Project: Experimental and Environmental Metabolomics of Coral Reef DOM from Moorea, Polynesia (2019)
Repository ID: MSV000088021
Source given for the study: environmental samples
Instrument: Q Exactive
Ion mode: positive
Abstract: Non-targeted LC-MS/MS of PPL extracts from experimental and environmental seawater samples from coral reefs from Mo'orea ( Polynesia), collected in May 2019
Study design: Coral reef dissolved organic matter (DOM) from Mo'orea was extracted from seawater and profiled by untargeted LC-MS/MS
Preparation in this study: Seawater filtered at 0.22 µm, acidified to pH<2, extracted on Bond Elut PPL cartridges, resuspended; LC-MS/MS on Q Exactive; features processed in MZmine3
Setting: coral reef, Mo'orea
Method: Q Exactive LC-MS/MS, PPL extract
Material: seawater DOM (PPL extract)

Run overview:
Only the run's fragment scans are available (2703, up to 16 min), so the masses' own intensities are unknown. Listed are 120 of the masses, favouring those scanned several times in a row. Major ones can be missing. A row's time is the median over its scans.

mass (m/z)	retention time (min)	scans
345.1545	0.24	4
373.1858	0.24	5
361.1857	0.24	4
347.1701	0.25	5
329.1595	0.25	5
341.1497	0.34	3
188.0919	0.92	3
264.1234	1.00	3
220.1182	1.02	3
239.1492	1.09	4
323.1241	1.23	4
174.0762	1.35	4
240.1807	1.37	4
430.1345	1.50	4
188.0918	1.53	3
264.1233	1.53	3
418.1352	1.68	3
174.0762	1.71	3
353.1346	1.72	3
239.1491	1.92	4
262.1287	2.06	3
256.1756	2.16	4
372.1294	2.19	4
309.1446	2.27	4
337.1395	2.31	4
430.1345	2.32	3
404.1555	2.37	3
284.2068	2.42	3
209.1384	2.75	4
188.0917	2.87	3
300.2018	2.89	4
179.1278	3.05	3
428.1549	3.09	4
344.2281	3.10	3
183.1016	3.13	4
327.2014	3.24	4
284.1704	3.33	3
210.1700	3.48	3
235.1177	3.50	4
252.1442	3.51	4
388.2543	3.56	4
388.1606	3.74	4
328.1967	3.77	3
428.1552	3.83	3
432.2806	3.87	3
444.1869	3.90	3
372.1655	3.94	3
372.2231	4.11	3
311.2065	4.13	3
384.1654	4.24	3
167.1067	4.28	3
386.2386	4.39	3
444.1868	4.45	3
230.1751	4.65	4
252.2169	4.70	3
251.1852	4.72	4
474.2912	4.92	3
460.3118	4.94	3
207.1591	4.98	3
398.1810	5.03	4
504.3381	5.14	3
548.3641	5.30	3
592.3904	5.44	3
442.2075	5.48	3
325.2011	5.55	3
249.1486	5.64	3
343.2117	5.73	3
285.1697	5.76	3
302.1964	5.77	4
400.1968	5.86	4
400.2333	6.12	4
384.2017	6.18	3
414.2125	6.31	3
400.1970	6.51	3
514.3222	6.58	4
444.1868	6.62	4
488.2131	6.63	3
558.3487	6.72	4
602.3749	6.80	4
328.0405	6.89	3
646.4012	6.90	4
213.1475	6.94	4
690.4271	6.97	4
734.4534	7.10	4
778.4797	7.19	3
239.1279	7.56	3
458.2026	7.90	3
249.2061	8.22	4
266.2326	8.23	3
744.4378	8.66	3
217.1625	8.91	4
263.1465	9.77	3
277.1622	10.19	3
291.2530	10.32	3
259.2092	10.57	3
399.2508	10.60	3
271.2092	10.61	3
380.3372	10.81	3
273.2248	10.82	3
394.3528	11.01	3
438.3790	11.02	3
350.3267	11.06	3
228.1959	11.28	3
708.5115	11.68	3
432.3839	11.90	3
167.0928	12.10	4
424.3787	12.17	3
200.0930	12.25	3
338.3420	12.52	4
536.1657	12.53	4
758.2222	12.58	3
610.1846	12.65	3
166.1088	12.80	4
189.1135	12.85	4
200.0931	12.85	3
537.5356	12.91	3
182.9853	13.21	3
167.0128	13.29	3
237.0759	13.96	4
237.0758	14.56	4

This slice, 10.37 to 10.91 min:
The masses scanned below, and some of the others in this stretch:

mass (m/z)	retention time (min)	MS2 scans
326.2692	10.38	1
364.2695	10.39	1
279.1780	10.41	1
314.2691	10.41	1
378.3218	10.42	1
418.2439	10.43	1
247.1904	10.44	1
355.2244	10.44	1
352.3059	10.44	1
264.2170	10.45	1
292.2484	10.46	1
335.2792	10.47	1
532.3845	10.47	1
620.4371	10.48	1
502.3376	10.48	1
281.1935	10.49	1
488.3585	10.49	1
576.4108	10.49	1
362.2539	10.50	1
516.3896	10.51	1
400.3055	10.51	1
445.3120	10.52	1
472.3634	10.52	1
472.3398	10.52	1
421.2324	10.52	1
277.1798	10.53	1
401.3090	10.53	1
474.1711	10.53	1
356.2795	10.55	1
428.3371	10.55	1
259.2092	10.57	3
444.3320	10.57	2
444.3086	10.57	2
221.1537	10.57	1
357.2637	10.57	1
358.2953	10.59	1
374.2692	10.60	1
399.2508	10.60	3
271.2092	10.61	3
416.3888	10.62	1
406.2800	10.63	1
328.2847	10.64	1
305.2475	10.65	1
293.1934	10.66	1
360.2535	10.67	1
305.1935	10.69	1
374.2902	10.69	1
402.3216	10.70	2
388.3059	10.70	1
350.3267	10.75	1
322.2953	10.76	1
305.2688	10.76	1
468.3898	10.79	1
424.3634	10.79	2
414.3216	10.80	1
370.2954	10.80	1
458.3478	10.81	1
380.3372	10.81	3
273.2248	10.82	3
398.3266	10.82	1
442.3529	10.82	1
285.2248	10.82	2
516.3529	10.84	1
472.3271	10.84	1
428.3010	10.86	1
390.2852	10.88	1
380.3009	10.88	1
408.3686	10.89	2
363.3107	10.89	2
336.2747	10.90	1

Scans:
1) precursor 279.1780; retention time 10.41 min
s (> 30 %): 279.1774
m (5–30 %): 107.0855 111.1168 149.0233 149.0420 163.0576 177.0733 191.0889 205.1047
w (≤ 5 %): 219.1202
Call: Best ion formula, uncertain: C17H27OS+. Confidence 0.81.
Fragment ions:
107.0855 C8H11+
111.1168 C8H15+
149.0420 C9H9S+
163.0576 C10H11S+
177.0733 C11H13S+
191.0889 C12H15S+
205.1047 C13H17S+
219.1202 C14H19S+
279.1774 precursor

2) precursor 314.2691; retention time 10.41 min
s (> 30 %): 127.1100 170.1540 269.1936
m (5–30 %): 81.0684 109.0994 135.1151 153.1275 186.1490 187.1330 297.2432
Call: Best ion formula, uncertain: C18H36NO3+. The call may need more than this one scan.

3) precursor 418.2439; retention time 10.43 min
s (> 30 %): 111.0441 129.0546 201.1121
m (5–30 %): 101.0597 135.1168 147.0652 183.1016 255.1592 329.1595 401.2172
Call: Composition C20H36NO8+; not identified further. Confidence 1.00.
Fragment ions:
101.0597 C5H9O2+
111.0441 C6H7O2+
129.0546 C6H9O3+
135.1168 C10H15+
147.0652 C6H11O4+
183.1016 C10H15O3+
201.1121 C10H17O4+
255.1592 C14H23O4+
329.1595 C16H25O7+
401.2172 C20H33O8+

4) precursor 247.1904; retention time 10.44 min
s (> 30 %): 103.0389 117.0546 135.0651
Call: Ion C13H27O4+, likely [M+H]+ of C13H26O4; structure open. Confidence 0.93.
Fragment ions:
103.0389 C4H7O3+
117.0546 C5H9O3+
135.0651 C5H11O4+

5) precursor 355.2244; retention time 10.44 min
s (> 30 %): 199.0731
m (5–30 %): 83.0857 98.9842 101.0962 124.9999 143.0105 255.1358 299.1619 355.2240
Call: Ion C16H36O6P+, likely [M+H]+ of C16H35O6P; structure open. Confidence 0.99. Class: Organic phosphoric acids and derivatives.
Fragment ions:
83.0857 C6H11+
98.9842 H4O4P+
101.0962 C6H13O+
124.9999 C2H6O4P+
143.0105 C2H8O5P+
199.0731 C6H16O5P+
255.1358 C10H24O5P+
299.1619 C12H28O6P+
355.2240 precursor
Ranked candidates for C16H35O6P [M+H]+:
CCCCOCCOP(=O)(OCCCC)OCCOCCCC (in silico) 0.22
none of these 0.78

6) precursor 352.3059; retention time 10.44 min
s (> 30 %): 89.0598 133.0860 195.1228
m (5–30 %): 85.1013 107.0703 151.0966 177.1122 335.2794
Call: Ion C18H42NO5+, likely [M+NH4]+ of C18H38O5; structure open. Confidence 0.99. Class: Organooxygen compounds.
Fragment ions:
85.1013 C6H13+
107.0703 C4H11O3+
151.0966 C6H15O4+
195.1228 C8H19O5+
335.2794 C18H39O5+
Ranked candidates for C18H38O5 [M+NH4]+:
2-[2-[2-(2-decoxyethoxy)ethoxy]ethoxy]ethanol, CCCCCCCCCCOCCOCCOCCOCCO 0.37
2-[2-[2-[2-(8-methylnonoxy)ethoxy]ethoxy]ethoxy]ethanol, CC(C)CCCCCCCOCCOCCOCCOCCO 0.05
none of these 0.58

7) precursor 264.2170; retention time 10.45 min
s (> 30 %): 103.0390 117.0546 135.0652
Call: Appears at about the same time as scan 4, and together they fit one molecule, C13H26O4, as [M+H]+ there and [M+NH4]+ here. So this ion is probably C13H30NO4+.
Fragment ions:
103.0390 C4H7O3+
117.0546 C5H9O3+
135.0652 C5H11O4+

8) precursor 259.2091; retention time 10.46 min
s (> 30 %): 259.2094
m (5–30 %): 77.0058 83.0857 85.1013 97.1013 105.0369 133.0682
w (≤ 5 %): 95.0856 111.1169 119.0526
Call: Ion C15H31OS+, likely [M+H]+ of C15H30OS; structure open. Confidence 0.92.
Fragment ions:
77.0058 C2H5OS+
83.0857 C6H11+
85.1013 C6H13+
95.0856 C7H11+
97.1013 C7H13+
105.0369 C4H9OS+
111.1169 C8H15+
119.0526 C5H11OS+
133.0682 C6H13OS+
259.2094 precursor

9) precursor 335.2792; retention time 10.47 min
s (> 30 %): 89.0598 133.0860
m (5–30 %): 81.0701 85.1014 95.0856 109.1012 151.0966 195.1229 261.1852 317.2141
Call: Elutes with scan 6, and together they fit one molecule, C18H38O5, as [M+NH4]+ there and [M+H]+ here. The ion is then C18H39O5+.
Fragment ions:
81.0701 C6H9+
85.1014 C6H13+
95.0856 C7H11+
109.1012 C8H13+
151.0966 C6H15O4+
195.1229 C8H19O5+

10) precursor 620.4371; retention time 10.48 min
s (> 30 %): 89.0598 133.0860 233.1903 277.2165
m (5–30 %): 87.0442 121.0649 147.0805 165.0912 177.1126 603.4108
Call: Level 3: related to the [M+NH4]+ ion of Nonoxynol-9, CCCCCCCCCc1ccc(OCCOCCOCCOCCOCCOCCOCCOCCOCCO)cc1, with -CH2 (-14.0157 Da). Formula C32H58O10, [M+NH4]+. Most simply one CH2 fewer (demethylated form or lower homolog), position undetermined. The link is tentative.
Fragment ions:
87.0442 C4H7O2+
89.0598 C4H9O2+
121.0649 C8H9O+
133.0860 C6H13O3+
147.0805 C10H11O+
165.0912 C10H13O2+
177.1126 C8H17O4+
233.1903 C16H25O+
277.2165 C18H29O2+
603.4108 C32H59O10+

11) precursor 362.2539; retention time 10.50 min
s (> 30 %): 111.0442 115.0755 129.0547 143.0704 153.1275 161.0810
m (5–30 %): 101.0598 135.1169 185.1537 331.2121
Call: Composition C18H36NO6+; not identified further. Confidence 1.00. Class: Fatty Acyls.
Fragment ions:
101.0598 C5H9O2+
111.0442 C6H7O2+
115.0755 C6H11O2+
129.0547 C6H9O3+
135.1169 C10H15+
143.0704 C7H11O3+
153.1275 C10H17O+
161.0810 C7H13O4+
185.1537 C11H21O2+
331.2121 C17H31O6+

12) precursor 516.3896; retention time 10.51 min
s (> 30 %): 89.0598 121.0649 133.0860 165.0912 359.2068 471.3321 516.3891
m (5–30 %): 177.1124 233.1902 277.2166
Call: Ion C28H54NO7+, likely [M+NH4]+ of C28H50O7; structure open. Confidence 0.92.
Fragment ions:
121.0649 C8H9O+
165.0912 C10H13O2+
233.1902 C16H25O+
277.2166 C18H29O2+
359.2068 C18H31O7+
471.3321 C26H47O7+
516.3891 precursor

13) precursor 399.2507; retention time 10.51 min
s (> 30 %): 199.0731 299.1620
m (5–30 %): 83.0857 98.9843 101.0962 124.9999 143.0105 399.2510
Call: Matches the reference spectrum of Tri(butoxyethyl)phosphate. Formula C18H39O7P, ion [M+H]+, structure C(COCCCC)OP(=O)(OCCOCCCC)OCCOCCCC. Belongs to Organic phosphoric acids and derivatives.
Fragment ions:
83.0857 C6H11+
98.9843 H4O4P+
101.0962 C6H13O+ from *CCOCCCC
124.9999 C2H6O4P+
143.0105 C2H8O5P+
199.0731 C6H16O5P+
299.1620 C12H28O6P+ from *OP(=O)(OCCOCCCC)OCCOCCCC
399.2510 precursor

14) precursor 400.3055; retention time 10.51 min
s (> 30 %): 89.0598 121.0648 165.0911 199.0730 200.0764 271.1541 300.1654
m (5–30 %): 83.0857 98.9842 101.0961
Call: Ion C22H42NO5+, likely [M+NH4]+ of C22H38O5; structure open. Confidence 0.99. Class: Benzene and substituted derivatives.
Fragment ions:
83.0857 C6H11+
101.0961 C6H13O+
121.0648 C8H9O+
165.0911 C10H13O2+
271.1541 C14H23O5+
Ranked candidates for C22H38O5 [M+NH4]+:
Triton X-45(n=4), CC(C)(C)CC(C)(C)c1ccc(OCCOCCOCCOCCO)cc1 0.44
none of these 0.56

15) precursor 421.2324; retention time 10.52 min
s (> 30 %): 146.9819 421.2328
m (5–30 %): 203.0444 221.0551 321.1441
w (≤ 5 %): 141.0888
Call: Elutes with scan 13, and the two masses fit one molecule, C18H39O7P, as [M+H]+ there and [M+Na]+ here. That would make the ion C18H39NaO7P+.
Fragment ions:
141.0888 C6H14NaO2+
146.9819 C2H5NaO4P+
203.0444 C6H13NaO4P+
221.0551 C6H15NaO5P+
321.1441 C12H27NaO6P+
421.2328 precursor
Ranked candidates for C18H39O7P [M+Na]+:
Tri(butoxyethyl)phosphate, CCCCOCCOP(=O)(OCCOCCCC)OCCOCCCC 0.17
none of these 0.83

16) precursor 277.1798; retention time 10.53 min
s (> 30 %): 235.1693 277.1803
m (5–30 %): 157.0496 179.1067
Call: Composition C17H25O3+; not identified further. Confidence 0.99.
Fragment ions:
179.1067 C11H15O2+
235.1693 C15H23O2+
277.1803 precursor

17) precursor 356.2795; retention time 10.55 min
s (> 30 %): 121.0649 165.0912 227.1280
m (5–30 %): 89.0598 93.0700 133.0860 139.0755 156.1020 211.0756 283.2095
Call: Ion C20H38NO4+, likely [M+NH4]+ of C20H34O4; structure open. Confidence 0.95. Class: Benzene and substituted derivatives.
Fragment ions:
93.0700 C7H9+
121.0649 C8H9O+
139.0755 C8H11O2+
156.1020 C8H14NO2+
165.0912 C10H13O2+
227.1280 C12H19O4+
Ranked candidates for C20H34O4 [M+NH4]+:
CC(C)(C)CC(C)(C)c1ccc(OCCOCCOCCO)cc1 0.49
none of these 0.51

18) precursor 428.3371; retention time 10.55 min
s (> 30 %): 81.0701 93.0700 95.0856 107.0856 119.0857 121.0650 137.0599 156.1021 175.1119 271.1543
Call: Best ion formula, uncertain: C24H46NO5+. Confidence 0.59.
Fragment ions:
81.0701 C6H9+
93.0700 C7H9+
95.0856 C7H11+
107.0856 C8H11+
119.0857 C9H11+
121.0650 C8H9O+
137.0599 C8H9O2+
156.1021 C8H14NO2+
175.1119 C12H15O+
271.1543 C14H23O5+

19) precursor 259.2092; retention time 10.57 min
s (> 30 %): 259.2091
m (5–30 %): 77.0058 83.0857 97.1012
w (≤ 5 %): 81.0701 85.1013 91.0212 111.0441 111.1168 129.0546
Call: Ion C15H31OS+, likely [M+H]+ of C15H30OS; structure open. Confidence 0.91.
Fragment ions:
77.0058 C2H5OS+
81.0701 C6H9+
83.0857 C6H11+
85.1013 C6H13+
91.0212 C3H7OS+
97.1012 C7H13+
111.1168 C8H15+
259.2091 precursor

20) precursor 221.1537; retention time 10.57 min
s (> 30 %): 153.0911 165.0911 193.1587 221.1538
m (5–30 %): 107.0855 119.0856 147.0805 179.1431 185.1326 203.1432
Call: Composition C14H21O2+; not identified further. Confidence 1.00.
Fragment ions:
107.0855 C8H11+
119.0856 C9H11+
147.0805 C10H11O+
153.0911 C9H13O2+
165.0911 C10H13O2+
179.1431 C12H19O+
185.1326 C14H17+
193.1587 C13H21O+
203.1432 C14H19O+
221.1538 precursor

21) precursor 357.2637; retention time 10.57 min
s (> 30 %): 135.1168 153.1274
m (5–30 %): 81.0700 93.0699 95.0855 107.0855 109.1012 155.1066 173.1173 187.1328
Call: Ion C20H37O5+, likely [M+H]+ of C20H36O5; structure open. Confidence 0.86.
Fragment ions:
81.0700 C6H9+
93.0699 C7H9+
95.0855 C7H11+
107.0855 C8H11+
109.1012 C8H13+
135.1168 C10H15+
153.1274 C10H17O+
155.1066 C9H15O2+
173.1173 C9H17O3+
187.1328 C10H19O3+

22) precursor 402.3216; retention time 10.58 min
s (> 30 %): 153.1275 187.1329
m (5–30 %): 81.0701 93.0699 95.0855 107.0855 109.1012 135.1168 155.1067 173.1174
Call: Best ion formula, uncertain: C22H44NO5+. Confidence 0.84.
Fragment ions:
81.0701 C6H9+
93.0699 C7H9+
95.0855 C7H11+
107.0855 C8H11+
109.1012 C8H13+
135.1168 C10H15+
153.1275 C10H17O+
155.1067 C9H15O2+
173.1174 C9H17O3+
187.1329 C10H19O3+

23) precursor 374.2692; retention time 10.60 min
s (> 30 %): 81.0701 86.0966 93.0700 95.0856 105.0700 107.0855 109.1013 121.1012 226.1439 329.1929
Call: Composition C23H36NO3+; not identified further. Confidence 1.00.
Fragment ions:
81.0701 C6H9+
86.0966 C5H12N+
93.0700 C7H9+
95.0856 C7H11+
105.0700 C8H9+
107.0855 C8H11+
109.1013 C8H13+
121.1012 C9H13+
226.1439 C12H20NO3+

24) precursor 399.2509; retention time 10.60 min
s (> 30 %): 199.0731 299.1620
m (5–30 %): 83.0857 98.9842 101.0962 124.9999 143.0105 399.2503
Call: Putatively Tri(butoxyethyl)phosphate (C18H39O7P, [M+H]+): CCCCOCCOP(=O)(OCCOCCCC)OCCOCCCC. Belongs to Organic acids and derivatives > Organic phosphoric acids and derivatives.
Fragment ions:
83.0857 C6H11+
98.9842 H4O4P+
101.0962 C6H13O+ from *CCOCCCC
124.9999 C2H6O4P+
143.0105 C2H8O5P+
199.0731 C6H16O5P+
299.1620 C12H28O6P+ from *OP(=O)(OCCOCCCC)OCCOCCCC
399.2503 precursor

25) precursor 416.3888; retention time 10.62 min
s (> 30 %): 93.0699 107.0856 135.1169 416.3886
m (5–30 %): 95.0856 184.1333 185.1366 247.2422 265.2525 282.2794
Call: Composition C28H50NO+; not identified further. Confidence 1.00.
Fragment ions:
93.0699 C7H9+
95.0856 C7H11+
107.0856 C8H11+
135.1169 C10H15+
247.2422 C18H31+
265.2525 C18H33O+
282.2794 C18H36NO+
416.3886 precursor

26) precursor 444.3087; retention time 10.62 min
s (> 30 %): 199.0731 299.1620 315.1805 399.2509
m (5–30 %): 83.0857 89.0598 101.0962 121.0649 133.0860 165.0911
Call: Best ion formula, uncertain: C20H47NO7P+. A better scan would help confirm this. Confidence 0.83.
Fragment ions:
83.0857 C6H11+
89.0598 C4H9O2+
101.0962 C6H13O+
121.0649 C8H9O+
133.0860 C6H13O3+
165.0911 C10H13O2+
199.0731 C6H16O5P+
299.1620 C12H28O6P+
399.2509 C18H40O7P+

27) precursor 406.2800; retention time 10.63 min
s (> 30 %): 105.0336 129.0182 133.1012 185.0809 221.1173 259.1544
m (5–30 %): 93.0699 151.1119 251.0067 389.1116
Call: [M+NH4]+ of C20H36O7; a weak lead is CCCCCCOC(=O)C(O)(CC(=O)OCCCC)CC(=O)OCCCC or something close to it. Confidence 0.52. Class: Carboxylic acids and derivatives. A better scan would help confirm this.
Fragment ions:
93.0699 C7H9+
105.0336 C7H5O+
129.0182 C5H5O4+
133.1012 C10H13+
151.1119 C10H15O+
185.0809 C9H13O4+
221.1173 C13H17O3+
259.1544 C13H23O5+
Ranked candidates for C20H36O7 [M+NH4]+:
CCCCCCOC(=O)C(O)(CC(=O)OCCCC)CC(=O)OCCCC 0.22
CCCCCCOC(=O)CC(O)(CC(=O)OCCCC)C(=O)OCCCC (in silico) 0.09
none of these 0.69

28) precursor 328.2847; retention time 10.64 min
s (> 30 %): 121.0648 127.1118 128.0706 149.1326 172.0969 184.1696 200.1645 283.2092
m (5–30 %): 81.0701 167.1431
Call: Composition C19H38NO3+; not identified further. Confidence 1.00.
Fragment ions:
81.0701 C6H9+
121.0648 C8H9O+
127.1118 C8H15O+
149.1326 C11H17+
167.1431 C11H19O+
172.0969 C8H14NO3+
184.1696 C11H22NO+
200.1645 C11H22NO2+

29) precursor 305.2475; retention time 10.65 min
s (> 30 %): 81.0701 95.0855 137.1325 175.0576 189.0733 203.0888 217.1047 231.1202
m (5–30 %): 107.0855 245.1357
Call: Ion C20H33O2+, likely [M+H]+ of C20H32O2; structure open.

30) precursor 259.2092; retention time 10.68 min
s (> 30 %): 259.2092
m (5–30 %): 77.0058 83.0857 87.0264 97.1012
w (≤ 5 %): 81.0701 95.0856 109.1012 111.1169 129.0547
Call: Ion C15H31OS+, likely [M+H]+ of C15H30OS; structure open. Confidence 0.92.
Fragment ions:
77.0058 C2H5OS+
81.0701 C6H9+
83.0857 C6H11+
87.0264 C4H7S+
95.0856 C7H11+
97.1012 C7H13+
109.1012 C8H13+
111.1169 C8H15+
259.2092 precursor

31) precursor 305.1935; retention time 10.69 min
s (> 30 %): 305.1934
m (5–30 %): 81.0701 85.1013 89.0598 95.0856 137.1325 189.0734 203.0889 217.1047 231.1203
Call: Fragments with one fitting formula: 137.1325 C10H17+, 95.0856 C7H11+, 89.0598 C4H9O2+, 85.1013 C6H13+, 81.0701 C6H9+. Commonly read as 89.0598 (polyethylene glycol unit), though other structures fit.

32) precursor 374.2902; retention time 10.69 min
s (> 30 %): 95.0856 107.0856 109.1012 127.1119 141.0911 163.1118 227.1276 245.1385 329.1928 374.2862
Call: Tentative formulas, best first: C20H40NO5+, score 0.66. Assuming C20H40NO5+: assigned product ions: 245.1385 C12H21O5+, 163.1118 C11H15O+, 141.0911 C8H13O2+, 127.1119 C8H15O+, 109.1012 C8H13+, 107.0856 C8H11+, 95.0856 C7H11+.

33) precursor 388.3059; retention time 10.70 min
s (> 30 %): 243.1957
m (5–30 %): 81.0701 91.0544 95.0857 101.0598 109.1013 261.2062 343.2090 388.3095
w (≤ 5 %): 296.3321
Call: Best ion formula, uncertain: C21H42NO5+. Confidence 0.75.
Fragment ions:
81.0701 C6H9+
91.0544 C7H7+
95.0857 C7H11+
101.0598 C5H9O2+
109.1013 C8H13+
243.1957 C14H27O3+
261.2062 C14H29O4+
388.3095 precursor

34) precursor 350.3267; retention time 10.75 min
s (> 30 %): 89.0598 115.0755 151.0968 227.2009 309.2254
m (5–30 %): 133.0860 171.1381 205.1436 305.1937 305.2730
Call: Best ion formula, uncertain: C19H44NO4+. Confidence 0.65.
Fragment ions:
115.0755 C6H11O2+
151.0968 C6H15O4+
171.1381 C10H19O2+

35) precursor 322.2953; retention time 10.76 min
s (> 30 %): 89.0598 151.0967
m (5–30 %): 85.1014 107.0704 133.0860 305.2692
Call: [M+NH4]+ of C17H36O4; a weak lead is 2-[2-(2-undecoxyethoxy)ethoxy]ethanol, CCCCCCCCCCCOCCOCCOCCO or something close to it. Confidence 0.69. Class: Organooxygen compounds.
Fragment ions:
85.1014 C6H13+
107.0704 C4H11O3+
151.0967 C6H15O4+
305.2692 C17H37O4+

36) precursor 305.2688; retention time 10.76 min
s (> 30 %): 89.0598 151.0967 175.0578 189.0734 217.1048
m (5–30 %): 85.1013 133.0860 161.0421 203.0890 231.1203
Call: Elutes with scan 35, and together they fit one molecule, C17H36O4, as [M+NH4]+ there and [M+H]+ here. The ion is then C17H37O4+.

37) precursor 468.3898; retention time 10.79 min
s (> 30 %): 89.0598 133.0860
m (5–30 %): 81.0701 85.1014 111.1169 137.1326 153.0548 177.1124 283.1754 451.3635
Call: Ion C24H54NO7+, likely [M+NH4]+ of C24H50O7; structure open. Confidence 0.80. Class: Organooxygen compounds.
Fragment ions:
81.0701 C6H9+
85.1014 C6H13+
111.1169 C8H15+
137.1326 C10H17+
153.0548 C8H9O3+
283.1754 C12H27O7+
451.3635 C24H51O7+
Ranked candidates for C24H50O7 [M+NH4]+:
Hexaethylene glycol monododecyl ether, CCCCCCCCCCCCOCCOCCOCCOCCOCCOCCO 0.38
CCCCCCCCCCC(C)OCCOCCOCCOCCOCCOCCO (in silico) 0.05
none of these 0.57

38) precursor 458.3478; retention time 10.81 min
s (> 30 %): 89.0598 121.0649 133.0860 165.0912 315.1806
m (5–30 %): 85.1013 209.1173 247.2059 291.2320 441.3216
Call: Ion C25H48NO6+, likely [M+NH4]+ of C25H44O6; structure open. Confidence 1.00. Class: Benzene and substituted derivatives.
Fragment ions:
85.1013 C6H13+
121.0649 C8H9O+
165.0912 C10H13O2+
209.1173 C12H17O3+
247.2059 C17H27O+
315.1806 C16H27O6+
441.3216 C25H45O6+
Ranked candidates for C25H44O6 [M+NH4]+:
CCCCCCC(C)(C)c1ccc(OCCOCCOCCOCCOCCO)cc1 0.28
CCCCCCCCCc1ccc(OCCOCCOCCOCCOCCO)cc1 0.14
none of these 0.58

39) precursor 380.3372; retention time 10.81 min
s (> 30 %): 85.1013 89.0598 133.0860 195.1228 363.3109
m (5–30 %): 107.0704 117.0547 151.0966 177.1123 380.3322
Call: [M+NH4]+ of C20H42O5; probably 3,6,9,12-Tetraoxatetracosan-1-ol, CCCCCCCCCCCCOCCOCCOCCOCCO or a near isomer. Confidence 0.82. Class: Organooxygen compounds.
Fragment ions:
85.1013 C6H13+
107.0704 C4H11O3+
117.0547 C5H9O3+
151.0966 C6H15O4+
195.1228 C8H19O5+
363.3109 C20H43O5+

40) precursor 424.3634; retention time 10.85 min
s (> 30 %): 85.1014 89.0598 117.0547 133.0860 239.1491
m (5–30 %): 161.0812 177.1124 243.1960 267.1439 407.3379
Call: [M+NH4]+ of C22H46O6; probably Laureth-5, CCCCCCCCCCCCOCCOCCOCCOCCOCCO or a near isomer. Confidence 0.89. Class: Organooxygen compounds.
Fragment ions:
85.1014 C6H13+
117.0547 C5H9O3+
161.0812 C7H13O4+
239.1491 C10H23O6+
407.3379 C22H47O6+
Ranked candidates for C22H46O6 [M+NH4]+:
Laureth-5, CCCCCCCCCCCCOCCOCCOCCOCCOCCO 0.47
CCCCCCCC(C)CCCOCCOCCOCCOCCOCCO 0.04
CCCCCCC(C)CCCCOCCOCCOCCOCCOCCO 0.03
none of these 0.46

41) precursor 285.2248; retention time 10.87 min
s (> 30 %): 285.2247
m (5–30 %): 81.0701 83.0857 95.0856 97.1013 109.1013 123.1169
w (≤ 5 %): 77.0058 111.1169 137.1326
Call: Ion C17H33OS+, likely [M+H]+ of C17H32OS; structure open. Confidence 0.91.
Fragment ions:
77.0058 C2H5OS+
81.0701 C6H9+
83.0857 C6H11+
95.0856 C7H11+
97.1013 C7H13+
109.1013 C8H13+
111.1169 C8H15+
123.1169 C9H15+
137.1326 C10H17+
285.2247 precursor

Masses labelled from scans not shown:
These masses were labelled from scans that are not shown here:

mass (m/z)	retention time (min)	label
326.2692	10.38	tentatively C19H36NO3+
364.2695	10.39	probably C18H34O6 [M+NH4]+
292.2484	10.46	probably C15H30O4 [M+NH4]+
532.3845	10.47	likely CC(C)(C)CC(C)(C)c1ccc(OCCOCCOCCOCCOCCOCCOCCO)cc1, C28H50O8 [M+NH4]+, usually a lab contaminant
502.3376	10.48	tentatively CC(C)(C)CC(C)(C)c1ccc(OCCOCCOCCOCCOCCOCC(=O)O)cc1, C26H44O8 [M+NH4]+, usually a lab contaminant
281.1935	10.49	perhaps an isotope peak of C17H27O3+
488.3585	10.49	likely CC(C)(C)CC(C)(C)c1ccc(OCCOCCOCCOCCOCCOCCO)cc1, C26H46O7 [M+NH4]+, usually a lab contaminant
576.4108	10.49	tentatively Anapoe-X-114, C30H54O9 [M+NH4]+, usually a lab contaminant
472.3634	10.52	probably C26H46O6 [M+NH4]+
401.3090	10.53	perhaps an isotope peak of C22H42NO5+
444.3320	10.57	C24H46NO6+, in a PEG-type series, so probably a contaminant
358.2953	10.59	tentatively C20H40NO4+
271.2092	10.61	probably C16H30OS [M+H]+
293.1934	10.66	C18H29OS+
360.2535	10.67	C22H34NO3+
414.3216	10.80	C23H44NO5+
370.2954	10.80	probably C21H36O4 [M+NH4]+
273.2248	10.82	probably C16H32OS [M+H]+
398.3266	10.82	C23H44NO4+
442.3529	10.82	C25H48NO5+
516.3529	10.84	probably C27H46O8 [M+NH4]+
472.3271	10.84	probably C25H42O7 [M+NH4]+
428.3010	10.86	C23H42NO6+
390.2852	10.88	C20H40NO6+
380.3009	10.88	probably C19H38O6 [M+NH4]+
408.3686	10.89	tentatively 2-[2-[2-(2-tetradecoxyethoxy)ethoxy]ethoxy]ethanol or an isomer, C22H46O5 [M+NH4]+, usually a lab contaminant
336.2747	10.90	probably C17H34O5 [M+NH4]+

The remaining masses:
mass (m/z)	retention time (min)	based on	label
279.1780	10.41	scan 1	tentatively C17H27OS+
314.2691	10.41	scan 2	tentatively C18H36NO3+
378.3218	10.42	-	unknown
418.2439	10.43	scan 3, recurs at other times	C20H36NO8+ (perhaps background, or a peak's tail)
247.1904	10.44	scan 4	probably C13H26O4 [M+H]+
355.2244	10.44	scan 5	probably C16H35O6P [M+H]+
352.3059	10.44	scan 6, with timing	probably [M+NH4]+ of the molecule that gives 335.2792 (C18H38O5)
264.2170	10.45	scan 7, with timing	probably [M+NH4]+ of the molecule that gives 247.1904 (C13H26O4)
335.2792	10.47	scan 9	probably C18H38O5 [M+H]+
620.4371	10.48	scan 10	probably C32H58O10 [M+NH4]+, in a PEG-type series, so probably a contaminant
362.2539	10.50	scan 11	C18H36NO6+
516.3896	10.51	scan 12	probably C28H50O7 [M+NH4]+
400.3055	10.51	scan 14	probably C22H38O5 [M+NH4]+, in a PEG-type series, so probably a contaminant
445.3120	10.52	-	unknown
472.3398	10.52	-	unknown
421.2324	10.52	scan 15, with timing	probably [M+Na]+ of the molecule that gives 399.2508 (putatively Tri(butoxyethyl)phosphate), usually a lab contaminant
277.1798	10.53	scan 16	C17H25O3+
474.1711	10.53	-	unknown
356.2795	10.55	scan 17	probably C20H34O4 [M+NH4]+, in a PEG-type series, so probably a contaminant
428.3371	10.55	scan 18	tentatively C24H46NO5+
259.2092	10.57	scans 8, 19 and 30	probably C15H30OS [M+H]+
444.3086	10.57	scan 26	tentatively C20H47NO7P+
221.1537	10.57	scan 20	C14H21O2+
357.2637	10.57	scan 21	probably C20H36O5 [M+H]+
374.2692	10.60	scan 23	C23H36NO3+
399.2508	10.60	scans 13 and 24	putatively Tri(butoxyethyl)phosphate, C18H39O7P [M+H]+, usually a lab contaminant
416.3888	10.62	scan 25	C28H50NO+
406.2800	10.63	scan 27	tentatively CCCCCCOC(=O)C(O)(CC(=O)OCCCC)CC(=O)OCCCC or an isomer, C20H36O7 [M+NH4]+, usually a lab contaminant
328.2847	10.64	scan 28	C19H38NO3+
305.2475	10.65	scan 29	probably C20H32O2 [M+H]+
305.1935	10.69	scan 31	unknown
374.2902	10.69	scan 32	unknown
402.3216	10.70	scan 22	tentatively C22H44NO5+
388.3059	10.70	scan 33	tentatively C21H42NO5+
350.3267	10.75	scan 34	tentatively C19H44NO4+, in a PEG-type series, so probably a contaminant
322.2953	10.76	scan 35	tentatively 2-[2-(2-undecoxyethoxy)ethoxy]ethanol or an isomer, C17H36O4 [M+NH4]+, usually a lab contaminant
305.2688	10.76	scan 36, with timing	probably [M+H]+ of the molecule that gives 322.2953 (tentatively 2-[2-(2-undecoxyethoxy)ethoxy]ethanol or an isomer), usually a lab contaminant
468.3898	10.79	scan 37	probably C24H50O7 [M+NH4]+
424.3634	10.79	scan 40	likely Laureth-5 or an isomer, C22H46O6 [M+NH4]+, usually a lab contaminant
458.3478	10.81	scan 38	probably C25H44O6 [M+NH4]+
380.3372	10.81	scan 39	likely 3,6,9,12-Tetraoxatetracosan-1-ol or an isomer, C20H42O5 [M+NH4]+, usually a lab contaminant
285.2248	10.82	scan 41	probably C17H32OS [M+H]+
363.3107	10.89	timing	probably [M+H]+ of the molecule that gives 380.3372 (likely 3,6,9,12-Tetraoxatetracosan-1-ol or an isomer), usually a lab contaminant

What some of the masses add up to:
- At 10.44 min, 2 masses probably come from one molecule, C13H26O4: 247.1904 [M+H]+ and 264.2170 [M+NH4]+.
- At 10.47 min, 2 masses probably come from one molecule, C18H38O5: 335.2792 [M+H]+ and 352.3059 [M+NH4]+.
- At 10.60 min, 2 masses probably come from one molecule, putatively Tri(butoxyethyl)phosphate (C18H39O7P), usually a lab contaminant: 399.2508 [M+H]+ and 421.2324 [M+Na]+.
- At 10.76 min, 2 masses probably come from one molecule, tentatively 2-[2-(2-undecoxyethoxy)ethoxy]ethanol or an isomer (C17H36O4), usually a lab contaminant: 322.2953 [M+NH4]+ and 305.2688 [M+H]+.
- At 10.81 min, 2 masses probably come from one molecule, likely 3,6,9,12-Tetraoxatetracosan-1-ol or an isomer (C20H42O5), usually a lab contaminant: 380.3372 [M+NH4]+ and 363.3107 [M+H]+.